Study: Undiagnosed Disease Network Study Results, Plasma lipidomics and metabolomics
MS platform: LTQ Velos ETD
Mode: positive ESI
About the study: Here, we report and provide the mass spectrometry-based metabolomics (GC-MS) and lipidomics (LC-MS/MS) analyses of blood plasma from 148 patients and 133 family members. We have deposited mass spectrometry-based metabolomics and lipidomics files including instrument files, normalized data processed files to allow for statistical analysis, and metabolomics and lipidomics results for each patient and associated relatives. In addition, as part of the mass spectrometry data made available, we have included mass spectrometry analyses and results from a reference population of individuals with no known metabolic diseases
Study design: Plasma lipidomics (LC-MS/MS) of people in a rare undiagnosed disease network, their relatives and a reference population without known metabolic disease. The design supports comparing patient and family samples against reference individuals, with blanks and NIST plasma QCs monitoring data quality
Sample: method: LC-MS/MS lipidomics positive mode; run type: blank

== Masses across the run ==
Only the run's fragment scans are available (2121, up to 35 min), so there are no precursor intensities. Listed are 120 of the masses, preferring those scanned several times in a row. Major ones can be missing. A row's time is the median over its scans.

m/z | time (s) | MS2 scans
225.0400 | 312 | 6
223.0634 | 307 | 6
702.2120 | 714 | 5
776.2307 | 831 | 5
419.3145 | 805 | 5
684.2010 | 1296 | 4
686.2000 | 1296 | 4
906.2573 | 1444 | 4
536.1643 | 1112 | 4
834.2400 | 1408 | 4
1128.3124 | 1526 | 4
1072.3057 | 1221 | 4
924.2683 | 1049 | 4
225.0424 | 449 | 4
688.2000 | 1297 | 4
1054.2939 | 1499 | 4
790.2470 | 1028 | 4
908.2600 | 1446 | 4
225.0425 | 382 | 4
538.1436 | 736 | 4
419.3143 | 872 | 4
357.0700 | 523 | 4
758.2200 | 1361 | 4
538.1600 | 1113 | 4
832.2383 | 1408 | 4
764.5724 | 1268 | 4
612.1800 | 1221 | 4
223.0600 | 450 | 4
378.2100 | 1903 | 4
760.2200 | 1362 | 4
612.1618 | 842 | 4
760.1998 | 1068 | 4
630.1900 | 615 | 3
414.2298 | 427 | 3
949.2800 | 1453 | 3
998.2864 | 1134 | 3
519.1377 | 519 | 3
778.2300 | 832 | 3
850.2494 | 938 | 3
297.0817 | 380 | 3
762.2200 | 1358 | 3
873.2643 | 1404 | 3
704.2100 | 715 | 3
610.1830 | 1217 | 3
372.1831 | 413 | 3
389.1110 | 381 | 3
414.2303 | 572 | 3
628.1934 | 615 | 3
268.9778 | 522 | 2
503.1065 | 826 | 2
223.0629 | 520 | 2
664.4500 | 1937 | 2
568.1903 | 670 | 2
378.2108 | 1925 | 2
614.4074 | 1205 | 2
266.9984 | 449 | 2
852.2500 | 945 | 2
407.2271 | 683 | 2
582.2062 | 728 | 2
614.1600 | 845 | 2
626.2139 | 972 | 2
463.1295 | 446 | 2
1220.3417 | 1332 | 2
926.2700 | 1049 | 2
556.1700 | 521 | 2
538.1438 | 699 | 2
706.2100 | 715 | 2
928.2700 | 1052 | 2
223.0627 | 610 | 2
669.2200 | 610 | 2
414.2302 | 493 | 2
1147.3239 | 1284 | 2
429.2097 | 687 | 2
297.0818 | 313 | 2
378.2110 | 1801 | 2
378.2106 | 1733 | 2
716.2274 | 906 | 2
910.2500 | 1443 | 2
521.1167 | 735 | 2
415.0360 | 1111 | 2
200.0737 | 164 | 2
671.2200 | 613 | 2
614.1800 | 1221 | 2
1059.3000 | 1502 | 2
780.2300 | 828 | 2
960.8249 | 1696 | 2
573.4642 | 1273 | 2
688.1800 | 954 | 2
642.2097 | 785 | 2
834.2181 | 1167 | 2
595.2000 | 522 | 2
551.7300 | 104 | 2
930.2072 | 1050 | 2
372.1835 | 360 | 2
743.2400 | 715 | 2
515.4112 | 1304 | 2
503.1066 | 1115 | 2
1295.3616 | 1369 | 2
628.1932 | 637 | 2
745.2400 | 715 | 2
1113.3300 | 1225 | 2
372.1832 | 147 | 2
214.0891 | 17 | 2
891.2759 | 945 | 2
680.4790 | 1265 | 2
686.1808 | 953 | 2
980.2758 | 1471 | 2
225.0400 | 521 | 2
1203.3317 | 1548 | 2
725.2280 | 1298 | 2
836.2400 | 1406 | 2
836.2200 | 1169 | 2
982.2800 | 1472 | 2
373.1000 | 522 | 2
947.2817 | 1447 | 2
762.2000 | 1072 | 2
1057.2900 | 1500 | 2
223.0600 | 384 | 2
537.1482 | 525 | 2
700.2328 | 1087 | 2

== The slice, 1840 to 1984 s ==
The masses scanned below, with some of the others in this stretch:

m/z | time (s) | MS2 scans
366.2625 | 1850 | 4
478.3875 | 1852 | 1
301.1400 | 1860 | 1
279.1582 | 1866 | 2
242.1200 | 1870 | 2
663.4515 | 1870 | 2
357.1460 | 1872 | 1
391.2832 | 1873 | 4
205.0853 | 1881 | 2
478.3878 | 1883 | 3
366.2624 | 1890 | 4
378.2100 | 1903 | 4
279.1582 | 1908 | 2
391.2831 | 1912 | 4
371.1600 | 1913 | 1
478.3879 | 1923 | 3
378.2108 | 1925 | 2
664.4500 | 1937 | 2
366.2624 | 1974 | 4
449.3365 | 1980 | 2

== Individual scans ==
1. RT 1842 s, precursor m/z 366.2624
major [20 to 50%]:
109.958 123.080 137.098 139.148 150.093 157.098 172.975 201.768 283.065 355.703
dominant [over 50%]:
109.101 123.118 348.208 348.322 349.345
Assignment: Tentative composition C21H36NO4+. A better scan would help confirm this.

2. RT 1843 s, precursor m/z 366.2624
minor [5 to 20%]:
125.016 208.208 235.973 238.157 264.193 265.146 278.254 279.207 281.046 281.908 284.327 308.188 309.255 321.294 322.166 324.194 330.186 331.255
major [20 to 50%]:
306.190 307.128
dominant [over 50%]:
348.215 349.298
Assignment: Tentative composition C21H36NO4+. A better scan would help confirm this. Much of the strong signal is not assigned to this ion.

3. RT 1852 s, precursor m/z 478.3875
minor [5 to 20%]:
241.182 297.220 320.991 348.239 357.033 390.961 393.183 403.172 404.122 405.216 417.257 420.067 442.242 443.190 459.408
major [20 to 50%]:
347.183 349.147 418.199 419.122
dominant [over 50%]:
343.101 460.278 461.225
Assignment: Tentative composition C29H52NO4+. A better scan would help confirm this. Much of the strong signal is not assigned to this ion.

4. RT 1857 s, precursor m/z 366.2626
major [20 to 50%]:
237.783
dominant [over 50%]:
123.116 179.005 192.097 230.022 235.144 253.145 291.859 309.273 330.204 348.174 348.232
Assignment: Tentative composition C21H36NO4+. A better scan would help confirm this.

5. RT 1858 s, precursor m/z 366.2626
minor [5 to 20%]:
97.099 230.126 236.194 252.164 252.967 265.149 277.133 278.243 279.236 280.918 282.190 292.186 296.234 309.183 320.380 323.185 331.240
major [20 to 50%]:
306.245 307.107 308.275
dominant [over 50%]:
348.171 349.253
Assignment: Tentative composition C21H36NO4+. A better scan would help confirm this. Much of the strong signal is not assigned to this ion.

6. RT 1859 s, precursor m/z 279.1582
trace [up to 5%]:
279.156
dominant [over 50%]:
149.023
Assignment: Ion C16H23O4+, likely [M+H]+ of C16H22O4; structure open. Estimated probability 0.86.
Chance of each structure for C16H22O4 [M+H]+:
0.26 Dibutyl phthalate, CCCCOC(=O)c1ccccc1C(=O)OCCCC
0.07 Octyl hydrogen phthalate, CCCCCCCCOC(=O)c1ccccc1C(=O)O
0.06 Diisobutyl phthalate, CC(C)COC(=O)c1ccccc1C(=O)OCC(C)C
0.61 not listed
Peak formulas, by exact mass:
m/z 279.156 C16H23O4+ precursor
m/z 149.023 C8H5O3+

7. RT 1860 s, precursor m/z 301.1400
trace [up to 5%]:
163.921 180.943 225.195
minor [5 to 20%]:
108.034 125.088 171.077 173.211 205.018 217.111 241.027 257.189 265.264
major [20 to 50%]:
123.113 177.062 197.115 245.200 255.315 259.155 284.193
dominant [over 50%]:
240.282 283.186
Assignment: Tentative composition C16H22NaO4+. A better scan would help confirm this.

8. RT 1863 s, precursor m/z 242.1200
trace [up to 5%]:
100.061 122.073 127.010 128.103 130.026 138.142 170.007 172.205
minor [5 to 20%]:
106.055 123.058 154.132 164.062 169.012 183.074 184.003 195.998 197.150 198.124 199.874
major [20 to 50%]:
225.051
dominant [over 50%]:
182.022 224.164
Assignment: Tentative composition C12H20NO2S+. A better scan would help confirm this. Much of the strong signal is not assigned to this ion.

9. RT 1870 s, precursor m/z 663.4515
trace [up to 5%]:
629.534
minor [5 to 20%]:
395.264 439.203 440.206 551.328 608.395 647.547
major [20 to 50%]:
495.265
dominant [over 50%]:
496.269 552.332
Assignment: [M+H]+ of C42H63O4P, probably Tris(2,4-di-tert-butylphenyl)phosphate, CC(C)(C)c1ccc(OP(=O)(Oc2ccc(C(C)(C)C)cc2C(C)(C)C)Oc2ccc(C(C)(C)C)cc2C(C)(C)C)c(C(C)(C)C)c1.

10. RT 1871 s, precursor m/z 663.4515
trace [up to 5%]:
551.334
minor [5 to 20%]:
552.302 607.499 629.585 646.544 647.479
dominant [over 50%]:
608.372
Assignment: The ion is C42H64O4P+. A better scan would help confirm this. Much of the strong signal is not assigned to this ion.

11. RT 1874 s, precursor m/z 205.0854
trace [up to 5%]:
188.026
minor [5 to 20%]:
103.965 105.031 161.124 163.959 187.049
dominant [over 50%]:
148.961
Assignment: Tentative composition C12H13O3+. A better scan would help confirm this. Much of the strong signal is not assigned to this ion.

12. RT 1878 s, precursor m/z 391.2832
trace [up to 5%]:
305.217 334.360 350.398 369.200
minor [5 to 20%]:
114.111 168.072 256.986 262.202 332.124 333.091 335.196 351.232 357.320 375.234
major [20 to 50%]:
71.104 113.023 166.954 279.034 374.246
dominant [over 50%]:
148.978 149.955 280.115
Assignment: Tentative composition C24H39O4+. A better scan would help confirm this. Much of the strong signal is not assigned to this ion.

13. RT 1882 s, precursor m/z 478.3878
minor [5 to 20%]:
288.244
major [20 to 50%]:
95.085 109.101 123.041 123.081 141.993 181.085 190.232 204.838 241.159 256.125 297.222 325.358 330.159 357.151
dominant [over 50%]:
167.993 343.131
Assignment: Tentative composition C29H52NO4+. A better scan would help confirm this.

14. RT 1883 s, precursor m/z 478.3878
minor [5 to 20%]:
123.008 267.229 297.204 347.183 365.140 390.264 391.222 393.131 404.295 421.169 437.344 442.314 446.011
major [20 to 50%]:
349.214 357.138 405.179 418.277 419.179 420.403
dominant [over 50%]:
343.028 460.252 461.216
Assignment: Tentative composition C29H52NO4+. A better scan would help confirm this. Much of the strong signal is not assigned to this ion.

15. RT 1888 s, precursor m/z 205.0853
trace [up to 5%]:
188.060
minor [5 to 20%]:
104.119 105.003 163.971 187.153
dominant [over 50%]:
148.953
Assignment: Tentative composition C12H13O3+. A better scan would help confirm this. Much of the strong signal is not assigned to this ion.

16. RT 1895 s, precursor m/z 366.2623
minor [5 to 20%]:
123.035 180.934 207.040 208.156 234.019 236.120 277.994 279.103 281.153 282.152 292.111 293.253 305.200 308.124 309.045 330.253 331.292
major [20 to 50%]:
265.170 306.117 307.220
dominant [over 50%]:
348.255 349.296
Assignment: Tentative composition C21H36NO4+. A better scan would help confirm this. Much of the strong signal is not assigned to this ion.

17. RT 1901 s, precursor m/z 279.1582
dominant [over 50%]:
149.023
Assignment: Ion C16H23O4+, likely [M+H]+ of C16H22O4; structure open. Estimated probability 0.86.
Chance of each structure for C16H22O4 [M+H]+:
0.26 Dibutyl phthalate, CCCCOC(=O)c1ccccc1C(=O)OCCCC
0.07 Octyl hydrogen phthalate, CCCCCCCCOC(=O)c1ccccc1C(=O)O
0.06 Diisobutyl phthalate, CC(C)COC(=O)c1ccccc1C(=O)OCC(C)C
0.61 not listed
Peak formulas, by exact mass:
m/z 149.023 C8H5O3+

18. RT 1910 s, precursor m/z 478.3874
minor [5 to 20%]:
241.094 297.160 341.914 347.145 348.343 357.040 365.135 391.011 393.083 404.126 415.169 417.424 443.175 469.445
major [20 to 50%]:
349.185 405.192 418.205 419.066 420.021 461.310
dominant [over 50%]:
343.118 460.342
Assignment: Tentative composition C29H52NO4+. A better scan would help confirm this. Much of the strong signal is not assigned to this ion.

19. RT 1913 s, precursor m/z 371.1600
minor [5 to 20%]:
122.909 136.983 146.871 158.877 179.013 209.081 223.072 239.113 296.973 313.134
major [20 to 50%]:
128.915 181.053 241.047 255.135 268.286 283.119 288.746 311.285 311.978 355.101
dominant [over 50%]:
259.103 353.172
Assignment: Tentative composition C20H23N2O5+. Much of the strong signal is not assigned to this ion.

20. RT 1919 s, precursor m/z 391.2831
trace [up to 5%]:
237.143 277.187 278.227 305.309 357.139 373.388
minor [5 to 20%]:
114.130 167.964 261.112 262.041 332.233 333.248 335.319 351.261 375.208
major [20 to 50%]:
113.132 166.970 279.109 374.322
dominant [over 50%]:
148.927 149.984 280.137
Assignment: Tentative composition C24H39O4+. A better scan would help confirm this. Much of the strong signal is not assigned to this ion.

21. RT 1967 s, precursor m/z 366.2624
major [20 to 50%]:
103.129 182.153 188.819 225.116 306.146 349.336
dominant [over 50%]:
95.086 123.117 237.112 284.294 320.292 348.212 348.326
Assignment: Tentative composition C21H36NO4+. A better scan would help confirm this.

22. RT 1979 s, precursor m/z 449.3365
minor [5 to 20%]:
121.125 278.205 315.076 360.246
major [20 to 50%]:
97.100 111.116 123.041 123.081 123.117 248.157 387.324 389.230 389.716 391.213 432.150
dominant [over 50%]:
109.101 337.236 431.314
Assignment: The ion is C26H45N2O4+. A better scan would help confirm this.

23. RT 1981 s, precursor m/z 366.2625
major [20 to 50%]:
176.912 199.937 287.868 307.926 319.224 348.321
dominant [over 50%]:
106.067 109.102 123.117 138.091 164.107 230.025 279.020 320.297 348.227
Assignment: Tentative composition C21H36NO4+. A better scan would help confirm this.

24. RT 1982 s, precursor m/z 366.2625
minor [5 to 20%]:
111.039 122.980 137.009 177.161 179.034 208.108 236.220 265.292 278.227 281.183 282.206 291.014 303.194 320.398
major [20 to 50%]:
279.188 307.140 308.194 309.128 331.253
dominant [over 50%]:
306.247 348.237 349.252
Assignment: Tentative composition C21H36NO4+. A better scan would help confirm this. Much of the strong signal is not assigned to this ion.

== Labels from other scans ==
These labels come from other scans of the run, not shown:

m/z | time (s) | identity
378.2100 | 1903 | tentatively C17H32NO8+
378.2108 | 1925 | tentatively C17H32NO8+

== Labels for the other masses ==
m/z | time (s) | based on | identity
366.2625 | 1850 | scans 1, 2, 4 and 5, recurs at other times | tentatively C21H36NO4+ (perhaps background, or a peak's tail)
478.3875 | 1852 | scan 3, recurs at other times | tentatively C29H52NO4+ (the spectrum may be mixed) (perhaps background, or a peak's tail)
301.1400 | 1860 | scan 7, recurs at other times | tentatively C16H22NaO4+ (perhaps background, or a peak's tail)
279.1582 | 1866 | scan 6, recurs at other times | probably C16H22O4 [M+H]+ (perhaps background, or a peak's tail)
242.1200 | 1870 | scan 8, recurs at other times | tentatively C12H20NO2S+ (the spectrum may be mixed) (perhaps background, or a peak's tail)
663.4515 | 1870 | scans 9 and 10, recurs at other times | likely Tris(2,4-di-tert-butylphenyl)phosphate, C42H63O4P [M+H]+, usually a lab contaminant (perhaps background, or a peak's tail)
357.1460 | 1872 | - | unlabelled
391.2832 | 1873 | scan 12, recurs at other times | tentatively C24H39O4+ (the spectrum may be mixed) (perhaps background, or a peak's tail)
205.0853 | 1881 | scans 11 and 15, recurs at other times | tentatively C12H13O3+ (the spectrum may be mixed) (perhaps background, or a peak's tail)
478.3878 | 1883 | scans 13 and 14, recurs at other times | tentatively C29H52NO4+ (perhaps background, or a peak's tail)
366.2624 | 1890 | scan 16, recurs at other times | tentatively C21H36NO4+ (the spectrum may be mixed) (perhaps background, or a peak's tail)
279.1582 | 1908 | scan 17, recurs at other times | probably C16H22O4 [M+H]+ (perhaps background, or a peak's tail)
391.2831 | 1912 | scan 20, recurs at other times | tentatively C24H39O4+ (the spectrum may be mixed) (perhaps background, or a peak's tail)
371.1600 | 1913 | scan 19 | tentatively C20H23N2O5+ (the spectrum may be mixed)
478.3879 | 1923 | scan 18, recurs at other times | tentatively C29H52NO4+ (the spectrum may be mixed) (perhaps background, or a peak's tail)
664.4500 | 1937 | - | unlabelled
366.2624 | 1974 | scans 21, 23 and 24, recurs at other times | tentatively C21H36NO4+ (perhaps background, or a peak's tail)
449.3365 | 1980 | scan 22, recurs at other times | probably C26H45N2O4+ (perhaps background, or a peak's tail)